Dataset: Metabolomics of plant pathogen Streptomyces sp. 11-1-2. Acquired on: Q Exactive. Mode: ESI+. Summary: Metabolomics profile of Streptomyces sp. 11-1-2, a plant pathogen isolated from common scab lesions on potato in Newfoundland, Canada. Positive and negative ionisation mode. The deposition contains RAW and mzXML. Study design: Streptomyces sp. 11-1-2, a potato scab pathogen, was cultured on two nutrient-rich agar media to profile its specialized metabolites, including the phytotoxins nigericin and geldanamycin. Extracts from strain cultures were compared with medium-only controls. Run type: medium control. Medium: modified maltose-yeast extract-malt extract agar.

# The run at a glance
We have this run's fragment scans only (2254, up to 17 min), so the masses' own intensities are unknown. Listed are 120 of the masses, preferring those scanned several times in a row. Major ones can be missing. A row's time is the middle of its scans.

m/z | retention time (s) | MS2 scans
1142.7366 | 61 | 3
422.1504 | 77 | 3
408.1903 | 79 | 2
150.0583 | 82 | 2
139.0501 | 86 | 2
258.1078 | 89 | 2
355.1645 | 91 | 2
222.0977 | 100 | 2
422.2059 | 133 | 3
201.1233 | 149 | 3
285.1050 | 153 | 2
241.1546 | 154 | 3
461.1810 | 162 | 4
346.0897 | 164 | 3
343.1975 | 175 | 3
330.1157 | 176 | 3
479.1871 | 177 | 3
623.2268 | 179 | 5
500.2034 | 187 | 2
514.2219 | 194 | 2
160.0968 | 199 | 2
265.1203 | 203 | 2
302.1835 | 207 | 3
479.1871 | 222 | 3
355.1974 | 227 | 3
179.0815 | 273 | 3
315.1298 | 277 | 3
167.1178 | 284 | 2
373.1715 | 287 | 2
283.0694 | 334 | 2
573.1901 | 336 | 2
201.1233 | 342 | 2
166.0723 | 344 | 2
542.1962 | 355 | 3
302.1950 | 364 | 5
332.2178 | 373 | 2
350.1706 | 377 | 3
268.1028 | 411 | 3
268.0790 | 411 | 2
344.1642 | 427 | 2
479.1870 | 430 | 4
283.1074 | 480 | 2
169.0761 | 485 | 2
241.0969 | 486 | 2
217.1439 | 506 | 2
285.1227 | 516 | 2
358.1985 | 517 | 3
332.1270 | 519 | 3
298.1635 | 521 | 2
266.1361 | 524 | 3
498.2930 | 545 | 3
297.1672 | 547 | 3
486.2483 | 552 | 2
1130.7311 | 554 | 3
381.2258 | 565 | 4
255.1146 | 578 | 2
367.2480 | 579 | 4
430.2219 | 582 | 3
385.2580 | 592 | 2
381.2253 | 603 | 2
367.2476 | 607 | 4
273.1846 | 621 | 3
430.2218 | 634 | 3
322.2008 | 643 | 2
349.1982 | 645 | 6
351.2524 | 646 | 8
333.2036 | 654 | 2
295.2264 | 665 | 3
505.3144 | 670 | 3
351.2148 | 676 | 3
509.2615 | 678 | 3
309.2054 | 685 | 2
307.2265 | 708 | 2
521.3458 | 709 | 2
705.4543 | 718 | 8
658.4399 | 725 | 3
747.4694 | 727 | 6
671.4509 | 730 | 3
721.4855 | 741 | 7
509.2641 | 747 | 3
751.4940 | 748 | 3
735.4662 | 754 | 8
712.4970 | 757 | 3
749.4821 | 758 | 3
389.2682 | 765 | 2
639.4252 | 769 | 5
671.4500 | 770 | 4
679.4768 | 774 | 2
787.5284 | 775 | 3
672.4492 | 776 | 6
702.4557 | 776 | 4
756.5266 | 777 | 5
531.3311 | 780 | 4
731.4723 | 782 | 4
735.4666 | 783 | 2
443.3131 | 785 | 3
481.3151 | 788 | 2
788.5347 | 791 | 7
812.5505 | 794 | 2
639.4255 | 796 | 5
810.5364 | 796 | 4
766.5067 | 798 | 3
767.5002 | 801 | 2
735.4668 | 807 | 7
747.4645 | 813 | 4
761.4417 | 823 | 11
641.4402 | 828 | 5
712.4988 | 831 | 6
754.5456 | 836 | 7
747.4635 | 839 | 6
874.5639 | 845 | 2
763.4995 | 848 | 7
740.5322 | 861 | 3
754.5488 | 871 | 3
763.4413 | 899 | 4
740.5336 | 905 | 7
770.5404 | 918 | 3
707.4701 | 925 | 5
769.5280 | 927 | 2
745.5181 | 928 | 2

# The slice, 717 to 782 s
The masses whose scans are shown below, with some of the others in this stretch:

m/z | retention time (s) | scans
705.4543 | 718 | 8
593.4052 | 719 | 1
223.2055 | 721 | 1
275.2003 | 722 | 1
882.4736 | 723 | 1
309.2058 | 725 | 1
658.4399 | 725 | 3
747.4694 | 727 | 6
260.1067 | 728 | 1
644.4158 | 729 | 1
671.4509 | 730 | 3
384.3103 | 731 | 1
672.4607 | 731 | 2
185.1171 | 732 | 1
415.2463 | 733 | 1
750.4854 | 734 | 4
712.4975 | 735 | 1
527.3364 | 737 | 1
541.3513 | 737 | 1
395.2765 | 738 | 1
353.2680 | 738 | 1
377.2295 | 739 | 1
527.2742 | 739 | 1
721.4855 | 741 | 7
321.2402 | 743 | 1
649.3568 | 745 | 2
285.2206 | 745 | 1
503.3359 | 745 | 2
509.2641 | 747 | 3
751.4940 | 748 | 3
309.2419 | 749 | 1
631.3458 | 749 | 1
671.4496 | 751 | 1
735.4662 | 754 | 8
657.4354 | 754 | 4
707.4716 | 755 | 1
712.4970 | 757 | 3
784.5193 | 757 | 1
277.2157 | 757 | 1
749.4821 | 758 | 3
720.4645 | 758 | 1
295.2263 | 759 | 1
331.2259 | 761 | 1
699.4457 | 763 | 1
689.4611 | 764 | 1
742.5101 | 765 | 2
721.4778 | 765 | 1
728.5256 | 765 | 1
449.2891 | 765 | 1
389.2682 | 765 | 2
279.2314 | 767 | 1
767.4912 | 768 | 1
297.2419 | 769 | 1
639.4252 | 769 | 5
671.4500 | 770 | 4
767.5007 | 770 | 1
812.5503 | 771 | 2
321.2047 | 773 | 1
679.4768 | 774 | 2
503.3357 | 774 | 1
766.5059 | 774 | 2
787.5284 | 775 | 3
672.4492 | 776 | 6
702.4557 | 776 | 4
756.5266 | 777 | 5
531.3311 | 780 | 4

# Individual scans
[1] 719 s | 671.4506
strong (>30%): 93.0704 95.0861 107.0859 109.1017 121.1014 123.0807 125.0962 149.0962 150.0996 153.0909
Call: Ranked ion formulas (unconfirmed): C40H63O8+, score 0.67. The first would be C40H62O8 as [M+H]+. If C40H63O8+: peaks explained: 153.0909 C9H13O2+, 149.0962 C10H13O+, 125.0962 C8H13O+, 123.0807 C8H11O+, 121.1014 C9H13+, 109.1017 C8H13+, 107.0859 C8H11+, 95.0861 C7H11+, 93.0704 C7H9+.

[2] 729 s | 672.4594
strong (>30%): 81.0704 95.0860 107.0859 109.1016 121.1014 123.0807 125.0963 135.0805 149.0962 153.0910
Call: Ion C36H67NO8P+; neutral C36H66NO8P, RDBE 5; structure open.
Fragment ions: m/z 153.0910 C9H13O2+; m/z 149.0962 C10H13O+; m/z 135.0805 C9H11O+; m/z 125.0963 C8H13O+; m/z 123.0807 C8H11O+; m/z 121.1014 C9H13+; m/z 109.1016 C8H13+; m/z 107.0859 C8H11+; m/z 95.0860 C7H11+; m/z 81.0704 C6H9+

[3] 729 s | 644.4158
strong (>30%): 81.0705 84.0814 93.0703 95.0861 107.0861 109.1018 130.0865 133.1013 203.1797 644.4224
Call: Fragments with one fitting formula: 133.1013 C10H13+, 130.0865 C6H12NO2+, 109.1018 C8H13+, 107.0861 C8H11+, 95.0861 C7H11+, 93.0703 C7H9+, 81.0705 C6H9+.

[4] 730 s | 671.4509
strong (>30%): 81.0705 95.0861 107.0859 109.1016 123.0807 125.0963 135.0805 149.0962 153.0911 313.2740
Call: Ranked ion formulas (unconfirmed): C40H63O8+, score 0.75. The first would be C40H62O8 as [M+H]+. If C40H63O8+: assigned ions: 313.2740 C19H37O3+, 153.0911 C9H13O2+, 149.0962 C10H13O+, 135.0805 C9H11O+, 125.0963 C8H13O+, 123.0807 C8H11O+, 109.1016 C8H13+, 107.0859 C8H11+, 95.0861 C7H11+, 81.0705 C6H9+.

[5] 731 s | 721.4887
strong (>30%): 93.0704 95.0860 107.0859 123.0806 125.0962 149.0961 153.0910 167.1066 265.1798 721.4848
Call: Ranked ion formulas (unconfirmed): C41H69O10+, score 0.80. The first would be C41H68O10 as [M+H]+. If C41H69O10+: assigned product ions: 265.1798 C16H25O3+, 167.1066 C10H15O2+, 153.0910 C9H13O2+, 149.0961 C10H13O+, 125.0962 C8H13O+, 123.0806 C8H11O+, 107.0859 C8H11+, 95.0860 C7H11+, 93.0704 C7H9+.

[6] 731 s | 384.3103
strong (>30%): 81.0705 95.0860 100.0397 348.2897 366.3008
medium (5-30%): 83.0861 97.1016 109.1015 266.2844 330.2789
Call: Ion formula C22H42NO4+; adduct and structure open. Likely class: Fatty Acyls.
Fragment ions: m/z 366.3008 C22H40NO3+; m/z 348.2897 C22H38NO2+; m/z 330.2789 C22H36NO+; m/z 266.2844 C18H36N+; m/z 109.1015 C8H13+; m/z 100.0397 C4H6NO2+; m/z 97.1016 C7H13+; m/z 95.0860 C7H11+; m/z 83.0861 C6H11+; m/z 81.0705 C6H9+

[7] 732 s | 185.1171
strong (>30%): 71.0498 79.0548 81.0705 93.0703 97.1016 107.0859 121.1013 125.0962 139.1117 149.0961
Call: Likely formula C10H16O3 ([M+H]+, ion C10H17O3+).
Fragment ions: m/z 149.0961 C10H13O+; m/z 139.1117 C9H15O+; m/z 125.0962 C8H13O+; m/z 121.1013 C9H13+; m/z 107.0859 C8H11+; m/z 97.1016 C7H13+; m/z 93.0703 C7H9+; m/z 81.0705 C6H9+; m/z 79.0548 C6H7+; m/z 71.0498 C4H7O+

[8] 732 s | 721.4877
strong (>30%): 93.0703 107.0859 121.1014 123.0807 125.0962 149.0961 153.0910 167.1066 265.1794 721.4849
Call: Ranked ion formulas (unconfirmed): C41H69O10+, score 0.83. The first would be C41H68O10 as [M+H]+. If C41H69O10+: assigned ions: 265.1794 C16H25O3+, 167.1066 C10H15O2+, 153.0910 C9H13O2+, 149.0961 C10H13O+, 125.0962 C8H13O+, 123.0807 C8H11O+, 121.1014 C9H13+, 107.0859 C8H11+, 93.0703 C7H9+.

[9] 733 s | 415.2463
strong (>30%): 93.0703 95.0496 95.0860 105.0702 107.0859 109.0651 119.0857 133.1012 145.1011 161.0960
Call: Ion formula C25H35O5+; adduct and structure open.
Fragment ions: m/z 161.0960 C11H13O+; m/z 145.1011 C11H13+; m/z 133.1012 C10H13+; m/z 119.0857 C9H11+; m/z 109.0651 C7H9O+; m/z 107.0859 C8H11+; m/z 105.0702 C8H9+; m/z 95.0860 C7H11+; m/z 95.0496 C6H7O+; m/z 93.0703 C7H9+

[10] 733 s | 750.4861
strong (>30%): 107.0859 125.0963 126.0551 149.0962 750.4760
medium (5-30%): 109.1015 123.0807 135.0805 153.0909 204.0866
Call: Fragments with one fitting formula: 149.0962 C10H13O+, 135.0805 C9H11O+, 126.0551 C6H8NO2+, 125.0963 C8H13O+, 123.0807 C8H11O+, 109.1015 C8H13+, 107.0859 C8H11+.

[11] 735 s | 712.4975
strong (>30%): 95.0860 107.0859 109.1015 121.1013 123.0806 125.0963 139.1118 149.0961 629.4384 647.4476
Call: Tentatively CC1CC(C)C(O)(CO)OC1C1CC(C)C(C2(C)CCC(C3(C)CC(C)C4(OC(CC5CCC(C)C(C(C)C(=O)O)O5)CCC4C)O3)O2)O1 or a related isomer (C39H66O10, [M+NH4]+).
Fragment ions: m/z 149.0961 C10H13O+; m/z 139.1118 C9H15O+; m/z 125.0963 C8H13O+; m/z 123.0806 C8H11O+; m/z 121.1013 C9H13+; m/z 109.1015 C8H13+; m/z 107.0859 C8H11+; m/z 95.0860 C7H11+
Structure candidates for C39H66O10 [M+NH4]+, most likely first: CC1CC(C)C(O)(CO)OC1C1CC(C)C(C2(C)CCC(C3(C)CC(C)C4(OC(CC5CCC(C)C(C(C)C(=O)O)O5)CCC4C)O3)O2)O1 (7%); COC1CC(CC2CCC(C)C(C(C)C(=O)O)O2)OC2(OC(C)(C3CCC(C)(C4OC(C5OC(O)C(C)CC5C)CC4C)O3)CC2C)C1C (6%); other (87%)

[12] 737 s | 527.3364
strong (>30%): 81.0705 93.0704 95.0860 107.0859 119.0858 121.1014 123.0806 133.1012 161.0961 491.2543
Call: Tentative composition C32H47O6+.
Fragment ions: m/z 161.0961 C11H13O+; m/z 133.1012 C10H13+; m/z 123.0806 C8H11O+; m/z 121.1014 C9H13+; m/z 119.0858 C9H11+; m/z 107.0859 C8H11+; m/z 95.0860 C7H11+; m/z 93.0704 C7H9+; m/z 81.0705 C6H9+

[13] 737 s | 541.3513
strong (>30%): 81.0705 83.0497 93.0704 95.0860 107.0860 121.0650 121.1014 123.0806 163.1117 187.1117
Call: Likely formula C33H48O6 ([M+H]+, ion C33H49O6+).
Fragment ions: m/z 187.1117 C13H15O+; m/z 163.1117 C11H15O+; m/z 123.0806 C8H11O+; m/z 121.1014 C9H13+; m/z 121.0650 C8H9O+; m/z 107.0860 C8H11+; m/z 95.0860 C7H11+; m/z 93.0704 C7H9+; m/z 83.0497 C5H7O+; m/z 81.0705 C6H9+
Structure candidates for C33H48O6 [M+H]+, most likely first: Leptomycin, CCC(C=CC1OC(=O)C=CC1C)=CC(C)CC=CC(C)=CC(C)C(=O)C(C)C(O)C(C)CC(C)=CC(=O)O (15%); other (85%)

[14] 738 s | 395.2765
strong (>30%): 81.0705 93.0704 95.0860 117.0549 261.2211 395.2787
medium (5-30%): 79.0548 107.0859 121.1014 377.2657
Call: Precursor loses H2O to 377.2657. Fragments with one fitting formula: 121.1014 C9H13+, 117.0549 C5H9O3+, 107.0859 C8H11+, 95.0860 C7H11+, 93.0704 C7H9+.

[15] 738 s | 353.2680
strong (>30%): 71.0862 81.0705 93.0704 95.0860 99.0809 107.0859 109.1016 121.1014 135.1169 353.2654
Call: [M+H]+ of C21H36O4. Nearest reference: MG 18:3; the fit is partial. Belongs to monoacylglycerol.
Fragment ions: m/z 353.2654 C21H37O4+ precursor; m/z 135.1169 C10H15+; m/z 121.1014 C9H13+; m/z 109.1016 C8H13+; m/z 107.0859 C8H11+; m/z 99.0809 C6H11O+; m/z 95.0860 C7H11+; m/z 93.0704 C7H9+; m/z 81.0705 C6H9+

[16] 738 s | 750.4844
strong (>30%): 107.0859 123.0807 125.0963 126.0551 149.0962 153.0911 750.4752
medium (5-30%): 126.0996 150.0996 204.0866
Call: Fragments with one fitting formula: 149.0962 C10H13O+, 126.0551 C6H8NO2+, 125.0963 C8H13O+, 123.0807 C8H11O+, 107.0859 C8H11+. Ranked ion formulas (unconfirmed): C34H72NO16+, score 0.45.

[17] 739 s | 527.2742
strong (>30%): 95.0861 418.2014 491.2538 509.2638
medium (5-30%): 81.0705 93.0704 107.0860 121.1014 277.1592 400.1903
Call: Likely formula C29H38N2O7 ([M+H]+, ion C29H39N2O7+).
Fragment ions: m/z 509.2638 C29H37N2O6+; m/z 491.2538 C29H35N2O5+; m/z 418.2014 C26H28NO4+; m/z 400.1903 C26H26NO3+; m/z 277.1592 C20H21O+; m/z 121.1014 C9H13+; m/z 107.0860 C8H11+; m/z 95.0861 C7H11+; m/z 93.0704 C7H9+; m/z 81.0705 C6H9+

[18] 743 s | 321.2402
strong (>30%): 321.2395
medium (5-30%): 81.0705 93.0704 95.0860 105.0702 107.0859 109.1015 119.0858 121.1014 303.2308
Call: Tentative composition C18H34NaO3+. The call may need more than this one scan.
Fragment ions: m/z 321.2395 C18H34NaO3+ precursor; m/z 303.2308 C18H32NaO2+; m/z 121.1014 C9H13+; m/z 119.0858 C9H11+; m/z 109.1015 C8H13+; m/z 107.0859 C8H11+; m/z 105.0702 C8H9+; m/z 95.0860 C7H11+; m/z 93.0704 C7H9+; m/z 81.0705 C6H9+

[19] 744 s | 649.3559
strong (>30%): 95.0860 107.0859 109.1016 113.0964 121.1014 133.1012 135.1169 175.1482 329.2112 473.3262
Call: Precursor loses C6H8O6 to 473.3262. Fragments with one fitting formula: 135.1169 C10H15+, 133.1012 C10H13+, 121.1014 C9H13+, 113.0964 C7H13O+, 109.1016 C8H13+, 107.0859 C8H11+, 95.0860 C7H11+. Ranked ion formulas (unconfirmed): C35H53O11+, score 0.14. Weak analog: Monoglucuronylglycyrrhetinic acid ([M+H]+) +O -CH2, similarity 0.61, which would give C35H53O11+.

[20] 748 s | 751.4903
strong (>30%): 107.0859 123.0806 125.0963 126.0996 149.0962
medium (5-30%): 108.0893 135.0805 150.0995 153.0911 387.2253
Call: Fragments with one fitting formula: 149.0962 C10H13O+, 135.0805 C9H11O+, 125.0963 C8H13O+, 123.0806 C8H11O+, 107.0859 C8H11+.

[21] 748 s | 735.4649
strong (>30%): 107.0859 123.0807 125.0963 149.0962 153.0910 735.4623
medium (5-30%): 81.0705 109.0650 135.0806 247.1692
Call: Fragments with one fitting formula: 149.0962 C10H13O+, 135.0806 C9H11O+, 125.0963 C8H13O+, 123.0807 C8H11O+, 109.0650 C7H9O+, 107.0859 C8H11+, 81.0705 C6H9+. Ranked ion formulas (unconfirmed): C39H68NaO11+, score 0.37.

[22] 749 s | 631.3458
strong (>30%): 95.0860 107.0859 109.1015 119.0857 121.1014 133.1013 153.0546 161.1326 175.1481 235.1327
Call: Tentative composition C35H51O10+.
Fragment ions: m/z 235.1327 C14H19O3+; m/z 175.1481 C13H19+; m/z 161.1326 C12H17+; m/z 153.0546 C8H9O3+; m/z 133.1013 C10H13+; m/z 121.1014 C9H13+; m/z 119.0857 C9H11+; m/z 109.1015 C8H13+; m/z 107.0859 C8H11+; m/z 95.0860 C7H11+

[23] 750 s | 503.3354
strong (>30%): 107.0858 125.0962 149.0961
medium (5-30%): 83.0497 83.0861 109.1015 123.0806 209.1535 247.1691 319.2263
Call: Fragments with one fitting formula: 149.0961 C10H13O+, 125.0962 C8H13O+, 123.0806 C8H11O+, 109.1015 C8H13+, 107.0858 C8H11+, 83.0861 C6H11+, 83.0497 C5H7O+. Ranked ion formulas (unconfirmed): C30H47O6+, score 0.40.

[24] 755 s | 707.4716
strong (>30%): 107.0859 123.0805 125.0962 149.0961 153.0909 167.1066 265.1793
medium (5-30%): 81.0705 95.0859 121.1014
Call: Ion formula C40H67O10+; adduct and structure open.
Fragment ions: m/z 265.1793 C16H25O3+; m/z 167.1066 C10H15O2+; m/z 153.0909 C9H13O2+; m/z 149.0961 C10H13O+; m/z 125.0962 C8H13O+; m/z 123.0805 C8H11O+; m/z 121.1014 C9H13+; m/z 107.0859 C8H11+; m/z 95.0859 C7H11+; m/z 81.0705 C6H9+

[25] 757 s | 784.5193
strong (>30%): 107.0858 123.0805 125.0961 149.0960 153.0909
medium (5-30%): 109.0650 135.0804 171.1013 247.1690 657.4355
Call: Tentatively COC1CC(CC2CCC(C)C(C(C)C(=O)O)O2)OC2(OC(C)(C3CCC(C)(C4OC(C5OC(O)(COC(C)=O)C(C)CC5C)CC4C)O3)CC2C)C1C or a related isomer (C42H70O12, [M+NH4]+).
Fragment ions: m/z 657.4355 C39H61O8+; m/z 247.1690 C16H23O2+; m/z 171.1013 C9H15O3+; m/z 153.0909 C9H13O2+; m/z 149.0960 C10H13O+; m/z 135.0804 C9H11O+; m/z 125.0961 C8H13O+; m/z 123.0805 C8H11O+; m/z 109.0650 C7H9O+; m/z 107.0858 C8H11+
Structure candidates for C42H70O12 [M+NH4]+, most likely first: COC1CC(CC2CCC(C)C(C(C)C(=O)O)O2)OC2(OC(C)(C3CCC(C)(C4OC(C5OC(O)(COC(C)=O)C(C)CC5C)CC4C)O3)CC2C)C1C (22%); other (78%)

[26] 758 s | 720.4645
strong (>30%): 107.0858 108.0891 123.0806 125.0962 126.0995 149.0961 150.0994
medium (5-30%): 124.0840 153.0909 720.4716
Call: Fragments with one fitting formula: 149.0961 C10H13O+, 125.0962 C8H13O+, 123.0806 C8H11O+, 107.0858 C8H11+.

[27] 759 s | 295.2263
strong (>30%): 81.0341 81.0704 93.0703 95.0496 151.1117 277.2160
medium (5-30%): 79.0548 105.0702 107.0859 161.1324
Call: A weak lead: FA 18:3;O, C18H30O3, [M+H]+.
Fragment ions: m/z 277.2160 C18H29O2+; m/z 161.1324 C12H17+; m/z 151.1117 C10H15O+; m/z 107.0859 C8H11+; m/z 105.0702 C8H9+; m/z 95.0496 C6H7O+; m/z 93.0703 C7H9+; m/z 81.0704 C6H9+; m/z 81.0341 C5H5O+; m/z 79.0548 C6H7+

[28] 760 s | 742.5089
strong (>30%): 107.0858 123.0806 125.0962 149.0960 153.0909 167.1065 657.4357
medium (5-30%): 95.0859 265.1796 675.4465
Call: [M+NH4]+ of C40H68O11; best candidate, uncertain: Nigericin, COC1CC(CC2CCC(C)C(C(C)C(=O)O)O2)OC2(OC(C)(C3CCC(C)(C4OC(C5OC(O)(CO)C(C)CC5C)CC4C)O3)CC2C)C1C.
Fragment ions: m/z 675.4465 C39H63O9+; m/z 657.4357 C39H61O8+; m/z 265.1796 C16H25O3+; m/z 167.1065 C10H15O2+; m/z 153.0909 C9H13O2+; m/z 149.0960 C10H13O+; m/z 125.0962 C8H13O+; m/z 123.0806 C8H11O+; m/z 107.0858 C8H11+; m/z 95.0859 C7H11+
Structure candidates for C40H68O11 [M+NH4]+, most likely first: Nigericin, COC1CC(CC2CCC(C)C(C(C)C(=O)O)O2)OC2(OC(C)(C3CCC(C)(C4OC(C5OC(O)(CO)C(C)CC5C)CC4C)O3)CC2C)C1C (53%); Abierixin, COC1CC(CC(O)CCC(C)C=C(C)C(=O)O)OC2(OC(C)(C3CCC(C)(C4OC(C5OC(O)(CO)C(C)CC5C)CC4C)O3)CC2C)C1C (12%); CC1CC(C)C(O)(CO)OC1C1CC(C)C(C2(C)CCC(C3(C)CC(C)C4(OC(CC5CCC(C)C(C(C)C(=O)O)O5)CC(CO)C4C)O3)O2)O1 (4%); other (31%)

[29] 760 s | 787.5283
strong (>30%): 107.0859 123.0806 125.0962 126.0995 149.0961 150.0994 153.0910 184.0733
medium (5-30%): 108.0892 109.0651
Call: Fragments with one fitting formula: 149.0961 C10H13O+, 125.0962 C8H13O+, 123.0806 C8H11O+, 109.0651 C7H9O+, 107.0859 C8H11+.

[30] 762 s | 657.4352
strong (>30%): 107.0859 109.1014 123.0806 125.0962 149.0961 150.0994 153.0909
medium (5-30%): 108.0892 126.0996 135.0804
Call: Tentatively C=CC=CCCC1OC2CCC3(C)OC4C(O)CC5(C)OC(CCC=C(C)C(C)=CC=O)C(C)CC5OC4CC3OC2CCC1(C)O or a related isomer (C39H60O8, [M+H]+).
Fragment ions: m/z 153.0909 C9H13O2+; m/z 149.0961 C10H13O+; m/z 135.0804 C9H11O+; m/z 125.0962 C8H13O+; m/z 123.0806 C8H11O+; m/z 109.1014 C8H13+; m/z 107.0859 C8H11+
Structure candidates for C39H60O8 [M+H]+, most likely first: C=CC=CCCC1OC2CCC3(C)OC4C(O)CC5(C)OC(CCC=C(C)C(C)=CC=O)C(C)CC5OC4CC3OC2CCC1(C)O (21%); C=CC=CCCC1CC(C)(O)CC2OC3CC4OC5CC(C)C(CCC=C(C)C(C)=CC=O)OC5(C)CC(O)C4OC3(C)CCC2O1 (10%); other (69%)

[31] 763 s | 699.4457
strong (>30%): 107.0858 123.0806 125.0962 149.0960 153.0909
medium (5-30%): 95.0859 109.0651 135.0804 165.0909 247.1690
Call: Ranked ion formulas (unconfirmed): C41H63O9+, score 0.73. The first would be C41H62O9 as [M+H]+. If C41H63O9+: peaks explained: 247.1690 C16H23O2+, 165.0909 C10H13O2+, 153.0909 C9H13O2+, 149.0960 C10H13O+, 135.0804 C9H11O+, 125.0962 C8H13O+, 123.0806 C8H11O+, 109.0651 C7H9O+, 107.0858 C8H11+, 95.0859 C7H11+.

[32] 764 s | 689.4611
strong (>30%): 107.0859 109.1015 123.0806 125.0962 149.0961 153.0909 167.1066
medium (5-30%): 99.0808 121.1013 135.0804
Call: Ion formula C40H65O9+; adduct and structure open.
Fragment ions: m/z 167.1066 C10H15O2+; m/z 153.0909 C9H13O2+; m/z 149.0961 C10H13O+; m/z 135.0804 C9H11O+; m/z 125.0962 C8H13O+; m/z 123.0806 C8H11O+; m/z 121.1013 C9H13+; m/z 109.1015 C8H13+; m/z 107.0859 C8H11+; m/z 99.0808 C6H11O+
Structure candidates, most likely first: Nigericin, COC1CC(CC2CCC(C)C(C(C)C(=O)O)O2)OC2(OC(C)(C3CCC(C)(C4OC(C5OC(O)(CO)C(C)CC5C)CC4C)O3)CC2C)C1C as [M+H-2H2O]+ (29%); COC1CC(CC2CCC(C)C(C(C)C(=O)O)O2)OC2(OC(C)(C3CCC(C)(C4OC(C5OC(C=O)C(C)CC5C)CC4C)O3)CC2C)C1C as [M+H-H2O]+ (5%); other (66%)

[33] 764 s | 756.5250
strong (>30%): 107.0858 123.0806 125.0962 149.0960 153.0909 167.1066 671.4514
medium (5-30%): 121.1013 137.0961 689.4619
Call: Likely formula C41H70O11 ([M+NH4]+, ion C41H74NO11+).
Fragment ions: m/z 689.4619 C40H65O9+; m/z 671.4514 C40H63O8+; m/z 167.1066 C10H15O2+; m/z 153.0909 C9H13O2+; m/z 149.0960 C10H13O+; m/z 137.0961 C9H13O+; m/z 125.0962 C8H13O+; m/z 123.0806 C8H11O+; m/z 121.1013 C9H13+; m/z 107.0858 C8H11+
Structure candidates for C41H70O11 [M+NH4]+, most likely first: COC1CC(CC2CCC(C)C(C(C)C(=O)O)O2)OC2(OC(C)(C3CCC(C)(C4OC(C5OC(CO)(OC)C(C)CC5C)CC4C)O3)CC2C)C1C (8%); COCC1(O)OC(C2CC(C)C(C3(C)CCC(C4(C)CC(C)C5(OC(CC6CCC(C)C(C(C)C(=O)O)O6)CC(OC)C5C)O4)O3)O2)C(C)CC1C (4%); COC(=O)C(C)C1OC(CC2CC(OC)C(C)C3(O2)OC(C)(C2CCC(C)(C4OC(C5OC(O)(CO)C(C)CC5C)CC4C)O2)CC3C)CCC1C (in silico) (4%); COC1CC(CC(O)CCC(C)C=C(C)C(=O)O)OC2(OC(C)(C3CCC(C)(C4OC(C5OC(OC)(OC)C(C)CC5C)CC4C)O3)CC2C)C1C (4%); other (80%)

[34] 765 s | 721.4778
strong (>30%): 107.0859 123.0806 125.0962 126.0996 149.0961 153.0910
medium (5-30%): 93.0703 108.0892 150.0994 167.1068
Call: Tentative composition C39H71NaO8P+. The call may need more than this one scan.
Fragment ions: m/z 167.1068 C10H15O2+; m/z 153.0910 C9H13O2+; m/z 149.0961 C10H13O+; m/z 125.0962 C8H13O+; m/z 123.0806 C8H11O+; m/z 107.0859 C8H11+; m/z 93.0703 C7H9+
Structure candidates for C39H71O8P [M+Na]+, most likely first: CCC=CCC=CCC=CCCCCCCCC(=O)OC(COC(=O)CCCCCCCCCCCCCCC)COP(=O)(O)OCC (25%); CCCCCC=CCCCCCCCC(=O)OCC(COP(=O)(O)OCC)OC(=O)CCCCCCCC=CCC=CCCCCCC (3%); other (72%)

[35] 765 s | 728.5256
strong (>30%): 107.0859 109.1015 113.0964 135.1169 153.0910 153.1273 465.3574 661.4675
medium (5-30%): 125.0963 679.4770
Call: Fragments with one fitting formula: 153.1273 C10H17O+, 135.1169 C10H15+, 125.0963 C8H13O+, 113.0964 C7H13O+, 109.1015 C8H13+, 107.0859 C8H11+. Ranked ion formulas (unconfirmed): C47H70NO5+, score 0.17.

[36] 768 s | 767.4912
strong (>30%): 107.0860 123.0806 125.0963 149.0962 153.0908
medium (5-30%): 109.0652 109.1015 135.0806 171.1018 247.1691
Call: Fragments with one fitting formula: 171.1018 C9H15O3+, 149.0962 C10H13O+, 135.0806 C9H11O+, 125.0963 C8H13O+, 123.0806 C8H11O+, 109.1015 C8H13+, 109.0652 C7H9O+, 107.0860 C8H11+.

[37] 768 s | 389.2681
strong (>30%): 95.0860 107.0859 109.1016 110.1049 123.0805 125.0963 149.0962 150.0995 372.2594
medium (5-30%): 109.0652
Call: Tentative composition C24H37O4+.
Fragment ions: m/z 149.0962 C10H13O+; m/z 125.0963 C8H13O+; m/z 123.0805 C8H11O+; m/z 109.1016 C8H13+; m/z 109.0652 C7H9O+; m/z 107.0859 C8H11+; m/z 95.0860 C7H11+

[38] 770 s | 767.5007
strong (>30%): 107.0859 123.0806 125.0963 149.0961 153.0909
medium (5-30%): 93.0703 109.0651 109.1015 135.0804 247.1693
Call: Fragments with one fitting formula: 149.0961 C10H13O+, 135.0804 C9H11O+, 125.0963 C8H13O+, 123.0806 C8H11O+, 109.1015 C8H13+, 109.0651 C7H9O+, 107.0859 C8H11+, 93.0703 C7H9+.

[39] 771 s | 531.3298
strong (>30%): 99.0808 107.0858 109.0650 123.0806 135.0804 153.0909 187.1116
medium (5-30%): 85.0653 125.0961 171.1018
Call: Tentative composition C31H47O7+.
Fragment ions: m/z 187.1116 C13H15O+; m/z 171.1018 C9H15O3+; m/z 153.0909 C9H13O2+; m/z 135.0804 C9H11O+; m/z 125.0961 C8H13O+; m/z 123.0806 C8H11O+; m/z 109.0650 C7H9O+; m/z 107.0858 C8H11+; m/z 99.0808 C6H11O+; m/z 85.0653 C5H9O+

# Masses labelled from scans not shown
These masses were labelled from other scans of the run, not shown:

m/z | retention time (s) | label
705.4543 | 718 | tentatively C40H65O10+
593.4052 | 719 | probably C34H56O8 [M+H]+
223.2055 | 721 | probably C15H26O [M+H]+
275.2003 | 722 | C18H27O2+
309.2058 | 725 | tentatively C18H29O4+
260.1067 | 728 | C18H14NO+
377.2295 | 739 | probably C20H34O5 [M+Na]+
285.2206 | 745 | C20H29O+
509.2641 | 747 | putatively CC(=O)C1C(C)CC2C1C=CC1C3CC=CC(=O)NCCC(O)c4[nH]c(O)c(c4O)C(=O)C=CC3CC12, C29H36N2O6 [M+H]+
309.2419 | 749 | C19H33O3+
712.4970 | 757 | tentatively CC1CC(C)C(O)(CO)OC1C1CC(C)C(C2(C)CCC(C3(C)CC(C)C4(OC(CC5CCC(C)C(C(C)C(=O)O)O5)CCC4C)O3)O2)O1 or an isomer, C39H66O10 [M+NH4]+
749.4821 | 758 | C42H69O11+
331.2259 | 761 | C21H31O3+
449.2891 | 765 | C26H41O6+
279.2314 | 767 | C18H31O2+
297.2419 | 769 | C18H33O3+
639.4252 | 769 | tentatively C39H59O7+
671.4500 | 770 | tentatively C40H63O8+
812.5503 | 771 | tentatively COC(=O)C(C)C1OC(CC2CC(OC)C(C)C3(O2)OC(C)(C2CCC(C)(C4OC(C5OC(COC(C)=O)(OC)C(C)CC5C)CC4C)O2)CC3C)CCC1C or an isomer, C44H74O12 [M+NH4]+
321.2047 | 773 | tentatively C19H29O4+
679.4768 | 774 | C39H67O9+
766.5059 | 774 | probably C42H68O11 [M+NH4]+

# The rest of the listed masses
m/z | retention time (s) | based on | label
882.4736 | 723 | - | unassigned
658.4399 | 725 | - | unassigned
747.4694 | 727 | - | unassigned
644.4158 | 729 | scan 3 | unassigned
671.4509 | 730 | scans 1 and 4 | unassigned
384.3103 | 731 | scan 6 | C22H42NO4+
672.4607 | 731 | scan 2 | C36H67NO8P+
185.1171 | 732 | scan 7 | probably C10H16O3 [M+H]+
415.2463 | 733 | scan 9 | C25H35O5+
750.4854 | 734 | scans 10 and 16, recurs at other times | unassigned (perhaps background, or a peak's tail)
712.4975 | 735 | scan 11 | tentatively CC1CC(C)C(O)(CO)OC1C1CC(C)C(C2(C)CCC(C3(C)CC(C)C4(OC(CC5CCC(C)C(C(C)C(=O)O)O5)CCC4C)O3)O2)O1 or an isomer, C39H66O10 [M+NH4]+
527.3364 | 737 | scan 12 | tentatively C32H47O6+
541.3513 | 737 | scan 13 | probably C33H48O6 [M+H]+
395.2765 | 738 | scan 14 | unassigned
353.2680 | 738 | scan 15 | tentatively MG 18:3 or an isomer, C21H36O4 [M+H]+
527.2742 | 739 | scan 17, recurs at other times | probably C29H38N2O7 [M+H]+ (perhaps background, or a peak's tail)
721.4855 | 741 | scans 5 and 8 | unassigned
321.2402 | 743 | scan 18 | tentatively C18H34NaO3+
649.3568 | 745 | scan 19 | unassigned
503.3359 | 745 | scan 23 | unassigned
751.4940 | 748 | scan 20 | unassigned
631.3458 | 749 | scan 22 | tentatively C35H51O10+
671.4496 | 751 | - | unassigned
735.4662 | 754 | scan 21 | unassigned
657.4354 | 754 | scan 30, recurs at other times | tentatively C=CC=CCCC1OC2CCC3(C)OC4C(O)CC5(C)OC(CCC=C(C)C(C)=CC=O)C(C)CC5OC4CC3OC2CCC1(C)O or an isomer, C39H60O8 [M+H]+ (perhaps background, or a peak's tail)
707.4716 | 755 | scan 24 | C40H67O10+
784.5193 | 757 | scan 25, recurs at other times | tentatively COC1CC(CC2CCC(C)C(C(C)C(=O)O)O2)OC2(OC(C)(C3CCC(C)(C4OC(C5OC(O)(COC(C)=O)C(C)CC5C)CC4C)O3)CC2C)C1C or an isomer, C42H70O12 [M+NH4]+ (perhaps background, or a peak's tail)
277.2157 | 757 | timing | probably [M+H-H2O]+ of the molecule that gives 295.2263 (tentatively FA 18:3;O)
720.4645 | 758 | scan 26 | unassigned
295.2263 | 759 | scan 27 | tentatively FA 18:3;O, C18H30O3 [M+H]+
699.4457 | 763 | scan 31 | unassigned
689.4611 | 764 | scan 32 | C40H65O9+
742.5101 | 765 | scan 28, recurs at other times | tentatively Nigericin, C40H68O11 [M+NH4]+ (perhaps background, or a peak's tail)
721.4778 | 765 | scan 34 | tentatively C39H71NaO8P+
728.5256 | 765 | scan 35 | unassigned
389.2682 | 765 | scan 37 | tentatively C24H37O4+
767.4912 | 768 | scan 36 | unassigned
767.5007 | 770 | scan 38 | unassigned
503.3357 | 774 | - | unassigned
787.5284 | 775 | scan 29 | unassigned
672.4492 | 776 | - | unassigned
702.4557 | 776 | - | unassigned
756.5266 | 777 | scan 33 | probably C41H70O11 [M+NH4]+
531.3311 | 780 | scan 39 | tentatively C31H47O7+

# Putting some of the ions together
- At 759 s, 2 masses probably come from one molecule, tentatively FA 18:3;O (C18H30O3): 295.2263 [M+H]+ and 277.2157 [M+H-H2O]+.